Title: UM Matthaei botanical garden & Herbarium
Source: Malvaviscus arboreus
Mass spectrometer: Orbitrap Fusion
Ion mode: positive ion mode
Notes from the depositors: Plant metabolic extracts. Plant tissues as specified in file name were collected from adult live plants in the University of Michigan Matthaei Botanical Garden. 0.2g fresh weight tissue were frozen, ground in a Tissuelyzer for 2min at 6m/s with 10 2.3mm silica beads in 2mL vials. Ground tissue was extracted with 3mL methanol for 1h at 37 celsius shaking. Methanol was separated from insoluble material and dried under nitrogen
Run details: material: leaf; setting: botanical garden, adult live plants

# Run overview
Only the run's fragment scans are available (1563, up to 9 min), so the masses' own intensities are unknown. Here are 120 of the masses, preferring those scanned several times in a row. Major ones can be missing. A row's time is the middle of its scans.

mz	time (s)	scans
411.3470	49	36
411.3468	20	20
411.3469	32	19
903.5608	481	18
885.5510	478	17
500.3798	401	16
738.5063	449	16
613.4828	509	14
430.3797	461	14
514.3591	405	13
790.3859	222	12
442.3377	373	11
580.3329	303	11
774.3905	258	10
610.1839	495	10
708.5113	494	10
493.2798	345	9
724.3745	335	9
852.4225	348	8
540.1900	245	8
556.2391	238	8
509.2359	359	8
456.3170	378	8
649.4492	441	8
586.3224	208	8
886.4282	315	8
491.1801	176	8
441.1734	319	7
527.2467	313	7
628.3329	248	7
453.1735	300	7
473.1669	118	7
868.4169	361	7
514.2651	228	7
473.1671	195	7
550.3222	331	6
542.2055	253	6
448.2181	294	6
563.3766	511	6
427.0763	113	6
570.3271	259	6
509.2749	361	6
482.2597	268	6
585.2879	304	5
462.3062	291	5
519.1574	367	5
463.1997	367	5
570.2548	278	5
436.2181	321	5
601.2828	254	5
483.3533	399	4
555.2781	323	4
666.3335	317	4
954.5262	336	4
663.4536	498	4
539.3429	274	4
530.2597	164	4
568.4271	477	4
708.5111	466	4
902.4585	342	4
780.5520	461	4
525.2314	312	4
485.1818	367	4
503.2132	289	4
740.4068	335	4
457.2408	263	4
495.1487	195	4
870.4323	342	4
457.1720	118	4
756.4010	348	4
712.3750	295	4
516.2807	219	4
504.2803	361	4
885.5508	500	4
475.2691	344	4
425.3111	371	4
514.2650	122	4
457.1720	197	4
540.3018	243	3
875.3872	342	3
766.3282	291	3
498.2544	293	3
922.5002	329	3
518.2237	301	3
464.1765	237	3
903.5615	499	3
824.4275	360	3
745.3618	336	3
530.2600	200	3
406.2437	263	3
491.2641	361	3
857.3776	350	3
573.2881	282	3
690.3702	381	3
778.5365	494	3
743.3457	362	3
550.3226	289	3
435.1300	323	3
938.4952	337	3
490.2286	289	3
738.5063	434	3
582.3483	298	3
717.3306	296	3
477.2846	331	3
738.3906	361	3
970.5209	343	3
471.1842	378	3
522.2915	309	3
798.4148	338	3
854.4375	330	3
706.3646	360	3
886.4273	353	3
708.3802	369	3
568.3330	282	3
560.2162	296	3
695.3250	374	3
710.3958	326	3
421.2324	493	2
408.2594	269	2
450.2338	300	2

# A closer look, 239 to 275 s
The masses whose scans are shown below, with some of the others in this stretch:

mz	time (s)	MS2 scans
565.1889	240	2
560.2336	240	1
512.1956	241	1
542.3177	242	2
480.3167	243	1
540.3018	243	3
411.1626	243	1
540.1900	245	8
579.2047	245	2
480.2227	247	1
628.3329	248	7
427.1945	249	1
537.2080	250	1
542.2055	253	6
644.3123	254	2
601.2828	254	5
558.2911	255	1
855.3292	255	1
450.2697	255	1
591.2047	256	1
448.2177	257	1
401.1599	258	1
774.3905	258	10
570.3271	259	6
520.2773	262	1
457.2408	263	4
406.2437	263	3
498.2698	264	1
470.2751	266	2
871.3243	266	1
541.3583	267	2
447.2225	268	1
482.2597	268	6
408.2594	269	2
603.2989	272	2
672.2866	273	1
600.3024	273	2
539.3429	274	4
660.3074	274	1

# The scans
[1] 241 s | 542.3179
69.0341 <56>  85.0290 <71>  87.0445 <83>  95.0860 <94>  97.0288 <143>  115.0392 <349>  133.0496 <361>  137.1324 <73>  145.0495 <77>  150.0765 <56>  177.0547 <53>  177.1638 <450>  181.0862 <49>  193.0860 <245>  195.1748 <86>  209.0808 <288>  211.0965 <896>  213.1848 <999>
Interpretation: C24H48NO12+; most likely C24H44O12 as [M+NH4]+. No structure assigned.
Peak assignments: 213.1848 C13H25O2+; 211.0965 C11H15O4+; 209.0808 C11H13O4+; 195.1748 C13H23O+; 193.0860 C11H13O3+; 181.0862 C10H13O3+; 177.1638 C13H21+; 177.0547 C10H9O3+; 150.0765 C5H12NO4+; 145.0495 C6H9O4+; 137.1324 C10H17+; 133.0496 C5H9O4+; 115.0392 C5H7O3+; 97.0288 C5H5O2+; 95.0860 C7H11+; 87.0445 C4H7O2+; 85.0290 C4H5O2+; 69.0341 C4H5O+

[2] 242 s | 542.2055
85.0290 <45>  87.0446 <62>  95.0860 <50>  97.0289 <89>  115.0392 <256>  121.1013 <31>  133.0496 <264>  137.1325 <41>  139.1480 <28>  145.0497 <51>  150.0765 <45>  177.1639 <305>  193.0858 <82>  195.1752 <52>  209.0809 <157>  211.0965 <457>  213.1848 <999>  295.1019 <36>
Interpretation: Tentative composition C25H36NO10S+. This scan alone may not settle the call.
Peak assignments: 213.1848 C13H25O2+; 211.0965 C11H15O4+; 209.0809 C11H13O4+; 195.1752 C13H23O+; 193.0858 C11H13O3+; 177.1639 C13H21+; 150.0765 C5H12NO4+; 145.0497 C6H9O4+; 137.1325 C10H17+; 133.0496 C5H9O4+; 115.0392 C5H7O3+; 97.0289 C5H5O2+; 95.0860 C7H11+; 87.0446 C4H7O2+; 85.0290 C4H5O2+

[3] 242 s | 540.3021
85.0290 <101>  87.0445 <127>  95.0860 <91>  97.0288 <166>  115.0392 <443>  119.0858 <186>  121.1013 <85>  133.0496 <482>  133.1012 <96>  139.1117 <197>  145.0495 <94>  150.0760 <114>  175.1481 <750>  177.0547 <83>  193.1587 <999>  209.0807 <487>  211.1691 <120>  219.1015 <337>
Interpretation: C24H46NO12+; most likely C24H42O12 as [M+NH4]+. No structure assigned.
Peak assignments: 219.1015 C13H15O3+; 211.1691 C13H23O2+; 209.0807 C11H13O4+; 193.1587 C13H21O+; 177.0547 C10H9O3+; 175.1481 C13H19+; 150.0760 C5H12NO4+; 145.0495 C6H9O4+; 139.1117 C9H15O+; 133.1012 C10H13+; 133.0496 C5H9O4+; 121.1013 C9H13+; 119.0858 C9H11+; 115.0392 C5H7O3+; 97.0288 C5H5O2+; 95.0860 C7H11+; 87.0445 C4H7O2+; 85.0290 C4H5O2+

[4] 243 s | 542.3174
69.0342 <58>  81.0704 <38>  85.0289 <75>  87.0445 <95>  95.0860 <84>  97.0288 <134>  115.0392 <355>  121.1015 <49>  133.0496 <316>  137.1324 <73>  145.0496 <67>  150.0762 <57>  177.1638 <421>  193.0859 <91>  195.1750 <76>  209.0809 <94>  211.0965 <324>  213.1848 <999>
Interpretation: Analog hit: a known compound | CC(O)C=CC1C(C)CC(OC2OC(COC3OCC(O)(CO)C3O)C(O)C(O)C2O)CC1(C)C | [M+NH4]+ | delta +18.0106 | +H2O. Ion formula C24H48NO12+. The formula is firmer than the structure.
Peak assignments: 213.1848 C13H25O2+; 195.1750 C13H23O+; 177.1638 C13H21+; 150.0762 C5H12NO4+; 145.0496 C6H9O4+; 137.1324 C10H17+; 133.0496 C5H9O4+; 121.1015 C9H13+; 115.0392 C5H7O3+; 97.0288 C5H5O2+; 95.0860 C7H11+; 87.0445 C4H7O2+; 85.0289 C4H5O2+; 81.0704 C6H9+; 69.0342 C4H5O+

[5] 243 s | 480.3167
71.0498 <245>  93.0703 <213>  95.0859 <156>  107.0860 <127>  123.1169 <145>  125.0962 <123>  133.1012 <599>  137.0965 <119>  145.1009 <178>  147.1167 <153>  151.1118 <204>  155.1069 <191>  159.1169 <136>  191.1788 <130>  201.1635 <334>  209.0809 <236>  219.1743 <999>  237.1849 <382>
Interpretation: C23H46NO9+; most likely C23H42O9 as [M+NH4]+. No structure assigned.
Peak assignments: 237.1849 C15H25O2+; 219.1743 C15H23O+; 209.0809 C11H13O4+; 201.1635 C15H21+; 191.1788 C14H23+; 159.1169 C12H15+; 155.1069 C9H15O2+; 151.1118 C10H15O+; 147.1167 C11H15+; 145.1009 C11H13+; 137.0965 C9H13O+; 133.1012 C10H13+; 125.0962 C8H13O+; 123.1169 C9H15+; 107.0860 C8H11+; 95.0859 C7H11+; 93.0703 C7H9+; 71.0498 C4H7O+

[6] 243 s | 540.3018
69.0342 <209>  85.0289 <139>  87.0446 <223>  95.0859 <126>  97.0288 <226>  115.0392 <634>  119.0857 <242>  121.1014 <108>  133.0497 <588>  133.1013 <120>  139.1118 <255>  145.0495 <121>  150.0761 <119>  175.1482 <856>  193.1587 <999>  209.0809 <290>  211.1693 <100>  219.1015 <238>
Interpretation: C24H46NO12+; most likely C24H42O12 as [M+NH4]+. No structure assigned.
Peak assignments: 219.1015 C13H15O3+; 211.1693 C13H23O2+; 209.0809 C11H13O4+; 193.1587 C13H21O+; 175.1482 C13H19+; 150.0761 C5H12NO4+; 145.0495 C6H9O4+; 139.1118 C9H15O+; 133.1013 C10H13+; 133.0497 C5H9O4+; 121.1014 C9H13+; 119.0857 C9H11+; 115.0392 C5H7O3+; 97.0288 C5H5O2+; 95.0859 C7H11+; 87.0446 C4H7O2+; 85.0289 C4H5O2+; 69.0342 C4H5O+

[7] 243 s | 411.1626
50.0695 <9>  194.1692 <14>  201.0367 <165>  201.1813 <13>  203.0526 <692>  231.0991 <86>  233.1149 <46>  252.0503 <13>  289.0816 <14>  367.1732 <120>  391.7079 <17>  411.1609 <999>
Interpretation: C18H28NaO9+; most likely C18H28O9 as [M+Na]+. No structure assigned.
Peak assignments: 411.1609 C18H28NaO9+ (precursor); 367.1732 C17H28NaO7+ (loss of CO2); 233.1149 C12H18NaO3+ (loss of C6H10O6); 231.0991 C12H16NaO3+ (loss of C6H12O6); 203.0526 C6H12NaO6+; 201.0367 C6H10NaO6+

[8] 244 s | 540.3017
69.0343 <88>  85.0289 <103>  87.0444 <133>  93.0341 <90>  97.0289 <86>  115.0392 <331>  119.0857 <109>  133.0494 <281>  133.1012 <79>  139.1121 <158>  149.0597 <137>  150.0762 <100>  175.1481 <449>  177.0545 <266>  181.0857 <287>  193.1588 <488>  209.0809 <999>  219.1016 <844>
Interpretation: C24H46NO12+; most likely C24H42O12 as [M+NH4]+. No structure assigned.
Peak assignments: 219.1016 C13H15O3+; 209.0809 C11H13O4+; 193.1588 C13H21O+; 181.0857 C10H13O3+; 177.0545 C10H9O3+; 175.1481 C13H19+; 150.0762 C5H12NO4+; 149.0597 C9H9O2+; 139.1121 C9H15O+; 133.1012 C10H13+; 133.0494 C5H9O4+; 119.0857 C9H11+; 115.0392 C5H7O3+; 97.0289 C5H5O2+; 93.0341 C6H5O+; 87.0444 C4H7O2+; 85.0289 C4H5O2+; 69.0343 C4H5O+

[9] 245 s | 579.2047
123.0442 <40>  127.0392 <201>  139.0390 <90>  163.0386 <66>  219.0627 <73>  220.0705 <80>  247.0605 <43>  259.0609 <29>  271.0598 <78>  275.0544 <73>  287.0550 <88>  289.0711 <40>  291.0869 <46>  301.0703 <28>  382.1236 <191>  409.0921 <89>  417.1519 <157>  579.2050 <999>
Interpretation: C26H36NaO13+; most likely C26H36O13 as [M+Na]+. No structure assigned.
Peak assignments: 579.2050 C26H36NaO13+ (precursor); 417.1519 C20H26NaO8+ (loss of C6H10O5); 382.1236 C16H23NaO9+•; 301.0703 C16H13O6+; 291.0869 C15H15O6+; 289.0711 C15H13O6+; 287.0550 C15H11O6+; 275.0544 C14H11O6+; 271.0598 C15H11O5+; 259.0609 C14H11O5+; 247.0605 C13H11O5+; 220.0705 C10H13NaO4+•; 219.0627 C10H12NaO4+; 163.0386 C9H7O3+; 139.0390 C7H7O3+; 127.0392 C6H7O3+; 123.0442 C7H7O2+

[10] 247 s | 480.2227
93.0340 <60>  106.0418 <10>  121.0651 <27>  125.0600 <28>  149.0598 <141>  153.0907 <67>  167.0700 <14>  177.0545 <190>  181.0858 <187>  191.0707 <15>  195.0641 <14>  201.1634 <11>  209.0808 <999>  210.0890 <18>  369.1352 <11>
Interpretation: C24H34NO9+; most likely C24H30O9 as [M+NH4]+. No structure assigned.
Peak assignments: 209.0808 C11H13O4+; 181.0858 C10H13O3+; 177.0545 C10H9O3+; 153.0907 C9H13O2+; 149.0598 C9H9O2+; 93.0340 C6H5O+

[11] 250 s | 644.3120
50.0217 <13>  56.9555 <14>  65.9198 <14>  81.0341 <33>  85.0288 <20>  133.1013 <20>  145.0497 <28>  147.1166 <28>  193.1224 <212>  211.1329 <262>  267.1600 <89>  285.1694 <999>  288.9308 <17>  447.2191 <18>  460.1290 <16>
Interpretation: C27H50NO16+; most likely C27H46O16 as [M+NH4]+. No structure assigned.
Peak assignments: 285.1694 C15H25O5+; 267.1600 C15H23O4+; 211.1329 C12H19O3+; 193.1224 C12H17O2+

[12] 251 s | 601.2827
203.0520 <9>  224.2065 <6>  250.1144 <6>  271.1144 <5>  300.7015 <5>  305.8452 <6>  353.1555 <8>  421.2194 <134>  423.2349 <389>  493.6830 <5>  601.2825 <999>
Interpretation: C27H46NaO13+; most likely C27H46O13 as [M+Na]+. No structure assigned.
Peak assignments: 601.2825 C27H46NaO13+ (precursor); 423.2349 C21H36NaO7+ (loss of C6H10O6); 421.2194 C21H34NaO7+ (loss of C6H12O6)
Candidates for C27H46O13 [M+Na]+, with the chance of each: CC(=CCOC1OC(CO)C(O)C(O)C1O)CCC=C(C)C(O)CC=C(C)COC1OC(CO)C(O)C(O)C1O (in silico): 14%; something else: 86%

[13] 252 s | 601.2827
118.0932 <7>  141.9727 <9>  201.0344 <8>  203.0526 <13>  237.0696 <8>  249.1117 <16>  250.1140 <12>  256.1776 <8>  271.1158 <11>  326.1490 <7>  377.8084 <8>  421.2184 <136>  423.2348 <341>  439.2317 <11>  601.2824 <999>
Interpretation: C27H46NaO13+; most likely C27H46O13 as [M+Na]+. No structure assigned.
Peak assignments: 601.2824 C27H46NaO13+ (precursor); 423.2348 C21H36NaO7+ (loss of C6H10O6); 421.2184 C21H34NaO7+ (loss of C6H12O6); 249.1117 C14H17O4+
Candidates for C27H46O13 [M+Na]+, with the chance of each: CC(=CCOC1OC(CO)C(O)C(O)C1O)CCC=C(C)C(O)CC=C(C)COC1OC(CO)C(O)C(O)C1O (in silico): 14%; something else: 86%

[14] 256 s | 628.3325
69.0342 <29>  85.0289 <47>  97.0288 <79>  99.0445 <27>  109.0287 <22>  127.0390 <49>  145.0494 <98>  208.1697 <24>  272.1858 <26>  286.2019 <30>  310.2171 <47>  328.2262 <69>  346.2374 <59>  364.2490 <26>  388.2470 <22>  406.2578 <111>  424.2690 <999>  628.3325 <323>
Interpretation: C31H50NO12+; most likely C31H49NO12 as [M+H]+. No structure assigned.
Peak assignments: 628.3325 C31H50NO12+ (precursor); 424.2690 C23H38NO6+; 406.2578 C23H36NO5+; 346.2374 C21H32NO3+; 328.2262 C21H30NO2+; 310.2171 C21H28NO+; 145.0494 C6H9O4+; 127.0390 C6H7O3+; 97.0288 C5H5O2+; 85.0289 C4H5O2+

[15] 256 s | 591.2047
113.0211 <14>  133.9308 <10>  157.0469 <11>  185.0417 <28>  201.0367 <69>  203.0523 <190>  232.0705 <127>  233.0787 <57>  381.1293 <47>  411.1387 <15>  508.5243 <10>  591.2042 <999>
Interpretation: Level 3: related to the [M+Na]+ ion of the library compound, COc1ccc(C(OC2OC(CO)C(O)C(O)C2O)C(CO)Oc2ccc(C=CCO)cc2OC)cc1O, with +CH2O (+30.0106 Da). So [M+Na]+ of C27H36O13. The scaffold is a hypothesis.
Peak assignments: 591.2042 C27H36NaO13+ (precursor); 381.1293 C20H22NaO6+; 232.0705 C11H13NaO4+•; 203.0523 C6H12NaO6+; 201.0367 C6H10NaO6+; 185.0417 C6H10NaO5+; 113.0211 C3H6NaO3+

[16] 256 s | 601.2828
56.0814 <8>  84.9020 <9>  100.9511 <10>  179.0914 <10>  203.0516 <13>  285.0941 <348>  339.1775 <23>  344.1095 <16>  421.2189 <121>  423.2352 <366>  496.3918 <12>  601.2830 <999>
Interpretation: C27H46NaO13+; most likely C27H46O13 as [M+Na]+. No structure assigned.
Peak assignments: 601.2830 C27H46NaO13+ (precursor); 423.2352 C21H36NaO7+ (loss of C6H10O6); 421.2189 C21H34NaO7+ (loss of C6H12O6); 339.1775 C16H28NaO6+; 285.0941 C11H18NaO7+

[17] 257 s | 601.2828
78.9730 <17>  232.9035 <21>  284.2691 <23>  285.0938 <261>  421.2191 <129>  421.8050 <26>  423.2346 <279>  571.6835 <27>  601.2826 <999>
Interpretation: C27H46NaO13+; most likely C27H46O13 as [M+Na]+. No structure assigned.
Peak assignments: 601.2826 C27H46NaO13+ (precursor); 423.2346 C21H36NaO7+ (loss of C6H10O6); 421.2191 C21H34NaO7+ (loss of C6H12O6); 285.0938 C11H18NaO7+

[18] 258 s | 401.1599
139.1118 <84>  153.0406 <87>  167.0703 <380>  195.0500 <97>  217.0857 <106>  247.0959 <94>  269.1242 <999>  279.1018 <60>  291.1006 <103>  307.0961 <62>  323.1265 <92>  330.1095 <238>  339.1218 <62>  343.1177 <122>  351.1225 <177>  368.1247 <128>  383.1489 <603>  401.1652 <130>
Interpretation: The ion is C22H25O7+.
Peak assignments: 383.1489 C22H23O6+ (loss of H2O); 368.1247 C21H20O6+•; 351.1225 C21H19O5+; 343.1177 C19H19O6+ (loss of C3H6O); 339.1218 C20H19O5+ (loss of C2H6O2); 330.1095 C18H18O6+•; 323.1265 C20H19O4+ (loss of C2H6O3); 307.0961 C19H15O4+; 291.1006 C19H15O3+; 279.1018 C18H15O3+ (loss of C4H10O4); 247.0959 C14H15O4+ (loss of C8H10O3); 217.0857 C13H13O3+ (loss of C9H12O4); 195.0500 C6H11O7+; 167.0703 C9H11O3+; 139.1118 C9H15O+

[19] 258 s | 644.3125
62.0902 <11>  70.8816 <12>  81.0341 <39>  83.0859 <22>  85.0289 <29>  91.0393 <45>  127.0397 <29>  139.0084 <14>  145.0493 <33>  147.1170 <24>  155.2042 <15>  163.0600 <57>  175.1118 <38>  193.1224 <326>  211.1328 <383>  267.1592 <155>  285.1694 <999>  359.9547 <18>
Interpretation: C27H50NO16+; most likely C27H46O16 as [M+NH4]+. No structure assigned.
Peak assignments: 285.1694 C15H25O5+; 267.1592 C15H23O4+; 211.1328 C12H19O3+; 193.1224 C12H17O2+; 163.0600 C6H11O5+; 91.0393 C3H7O3+

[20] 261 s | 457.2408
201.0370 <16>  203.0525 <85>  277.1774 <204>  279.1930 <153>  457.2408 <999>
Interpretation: C21H38NaO9+; most likely C21H38O9 as [M+Na]+. No structure assigned.
Peak assignments: 457.2408 C21H38NaO9+ (precursor); 279.1930 C15H28NaO3+ (loss of C6H10O6); 277.1774 C15H26NaO3+ (loss of C6H12O6); 203.0525 C6H12NaO6+; 201.0370 C6H10NaO6+

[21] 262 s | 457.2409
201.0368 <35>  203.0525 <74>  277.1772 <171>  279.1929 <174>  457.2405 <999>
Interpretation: C21H38NaO9+; most likely C21H38O9 as [M+Na]+. No structure assigned.
Peak assignments: 457.2405 C21H38NaO9+ (precursor); 279.1929 C15H28NaO3+ (loss of C6H10O6); 277.1772 C15H26NaO3+ (loss of C6H12O6); 203.0525 C6H12NaO6+; 201.0368 C6H10NaO6+

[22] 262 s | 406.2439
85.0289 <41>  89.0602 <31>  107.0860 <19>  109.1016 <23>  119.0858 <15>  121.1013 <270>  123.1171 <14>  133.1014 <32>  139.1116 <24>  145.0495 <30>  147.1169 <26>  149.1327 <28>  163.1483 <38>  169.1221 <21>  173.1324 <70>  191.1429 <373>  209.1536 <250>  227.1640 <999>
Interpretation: C19H36NO8+; most likely C19H32O8 as [M+NH4]+. No structure assigned.
Peak assignments: 227.1640 C13H23O3+ (loss of C6H13NO5); 209.1536 C13H21O2+ (loss of C6H15NO6); 191.1429 C13H19O+; 173.1324 C13H17+; 121.1013 C9H13+; 85.0289 C4H5O2+

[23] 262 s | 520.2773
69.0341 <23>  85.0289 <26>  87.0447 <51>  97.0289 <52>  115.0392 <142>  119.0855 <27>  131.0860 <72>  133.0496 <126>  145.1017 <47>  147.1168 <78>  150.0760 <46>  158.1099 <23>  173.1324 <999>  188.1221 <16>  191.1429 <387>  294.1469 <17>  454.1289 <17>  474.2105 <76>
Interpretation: C24H42NO11+; most likely C24H38O11 as [M+NH4]+. No structure assigned.
Peak assignments: 191.1429 C13H19O+; 173.1324 C13H17+; 150.0760 C5H12NO4+; 147.1168 C11H15+; 145.1017 C11H13+; 133.0496 C5H9O4+; 131.0860 C10H11+; 115.0392 C5H7O3+; 97.0289 C5H5O2+; 87.0447 C4H7O2+

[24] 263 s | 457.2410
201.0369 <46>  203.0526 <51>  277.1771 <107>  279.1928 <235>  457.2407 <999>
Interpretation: C21H38NaO9+; most likely C21H38O9 as [M+Na]+. No structure assigned.
Peak assignments: 457.2407 C21H38NaO9+ (precursor); 279.1928 C15H28NaO3+ (loss of C6H10O6); 277.1771 C15H26NaO3+ (loss of C6H12O6); 203.0526 C6H12NaO6+; 201.0369 C6H10NaO6+

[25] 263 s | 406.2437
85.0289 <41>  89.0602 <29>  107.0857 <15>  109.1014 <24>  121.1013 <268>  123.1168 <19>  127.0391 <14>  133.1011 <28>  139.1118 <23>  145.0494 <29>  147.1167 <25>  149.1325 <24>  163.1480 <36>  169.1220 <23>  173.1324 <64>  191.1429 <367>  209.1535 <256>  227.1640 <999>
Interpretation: C19H36NO8+; most likely C19H32O8 as [M+NH4]+. No structure assigned.
Peak assignments: 227.1640 C13H23O3+ (loss of C6H13NO5); 209.1535 C13H21O2+ (loss of C6H15NO6); 191.1429 C13H19O+; 173.1324 C13H17+; 121.1013 C9H13+; 85.0289 C4H5O2+

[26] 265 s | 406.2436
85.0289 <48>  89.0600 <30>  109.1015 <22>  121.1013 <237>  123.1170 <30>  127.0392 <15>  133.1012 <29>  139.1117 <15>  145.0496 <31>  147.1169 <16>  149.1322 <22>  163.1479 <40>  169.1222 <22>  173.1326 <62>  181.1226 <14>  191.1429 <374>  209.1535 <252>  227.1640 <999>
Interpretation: C19H36NO8+; most likely C19H32O8 as [M+NH4]+. No structure assigned.
Peak assignments: 227.1640 C13H23O3+ (loss of C6H13NO5); 209.1535 C13H21O2+ (loss of C6H15NO6); 191.1429 C13H19O+; 173.1326 C13H17+; 163.1479 C12H19+; 121.1013 C9H13+; 85.0289 C4H5O2+

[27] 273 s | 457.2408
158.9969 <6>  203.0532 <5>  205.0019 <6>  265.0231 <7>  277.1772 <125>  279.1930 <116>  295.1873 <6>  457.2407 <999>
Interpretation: C21H38NaO9+; most likely C21H38O9 as [M+Na]+. No structure assigned.
Peak assignments: 457.2407 C21H38NaO9+ (precursor); 295.1873 C15H28NaO4+ (loss of C6H10O5); 279.1930 C15H28NaO3+ (loss of C6H10O6); 277.1772 C15H26NaO3+ (loss of C6H12O6); 203.0532 C6H12NaO6+

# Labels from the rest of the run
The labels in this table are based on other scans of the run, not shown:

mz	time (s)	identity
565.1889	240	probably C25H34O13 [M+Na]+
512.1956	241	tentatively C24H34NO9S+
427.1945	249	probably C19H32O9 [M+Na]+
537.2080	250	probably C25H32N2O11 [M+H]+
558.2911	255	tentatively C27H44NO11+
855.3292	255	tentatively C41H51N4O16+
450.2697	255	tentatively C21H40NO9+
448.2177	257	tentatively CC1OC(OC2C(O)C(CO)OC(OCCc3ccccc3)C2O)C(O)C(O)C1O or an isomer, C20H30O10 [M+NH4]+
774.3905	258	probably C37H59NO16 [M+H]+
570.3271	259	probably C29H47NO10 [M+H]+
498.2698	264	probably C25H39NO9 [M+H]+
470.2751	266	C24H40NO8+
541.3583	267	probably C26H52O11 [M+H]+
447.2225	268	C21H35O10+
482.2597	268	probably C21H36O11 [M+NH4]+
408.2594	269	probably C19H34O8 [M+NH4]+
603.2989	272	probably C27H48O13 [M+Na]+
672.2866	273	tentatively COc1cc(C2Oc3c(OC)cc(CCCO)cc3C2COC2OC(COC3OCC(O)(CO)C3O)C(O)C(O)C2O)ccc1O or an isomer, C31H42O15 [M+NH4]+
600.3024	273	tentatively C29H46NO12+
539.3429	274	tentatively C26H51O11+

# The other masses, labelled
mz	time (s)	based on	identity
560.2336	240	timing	probably [M+NH4]+ of the molecule that gives 565.1889 (C25H34O13)
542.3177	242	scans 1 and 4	probably C24H44O12 [M+NH4]+
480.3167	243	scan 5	probably C23H42O9 [M+NH4]+
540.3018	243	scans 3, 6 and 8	probably C24H42O12 [M+NH4]+
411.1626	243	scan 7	probably C18H28O9 [M+Na]+
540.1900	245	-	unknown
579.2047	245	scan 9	probably C26H36O13 [M+Na]+
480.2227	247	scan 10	probably C24H30O9 [M+NH4]+
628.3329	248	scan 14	probably C31H49NO12 [M+H]+
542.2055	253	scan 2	tentatively C25H36NO10S+
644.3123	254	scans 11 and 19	probably C27H46O16 [M+NH4]+
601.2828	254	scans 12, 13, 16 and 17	probably C27H46O13 [M+Na]+
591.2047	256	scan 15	probably C27H36O13 [M+Na]+
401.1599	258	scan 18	C22H25O7+
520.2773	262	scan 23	probably C24H38O11 [M+NH4]+
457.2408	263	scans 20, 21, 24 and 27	probably C21H38O9 [M+Na]+
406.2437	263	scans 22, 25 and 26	probably C19H32O8 [M+NH4]+
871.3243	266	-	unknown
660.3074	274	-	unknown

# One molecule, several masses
- At 240 s, 2 masses probably come from one molecule, C25H34O13: 565.1889 [M+Na]+ and 560.2336 [M+NH4]+.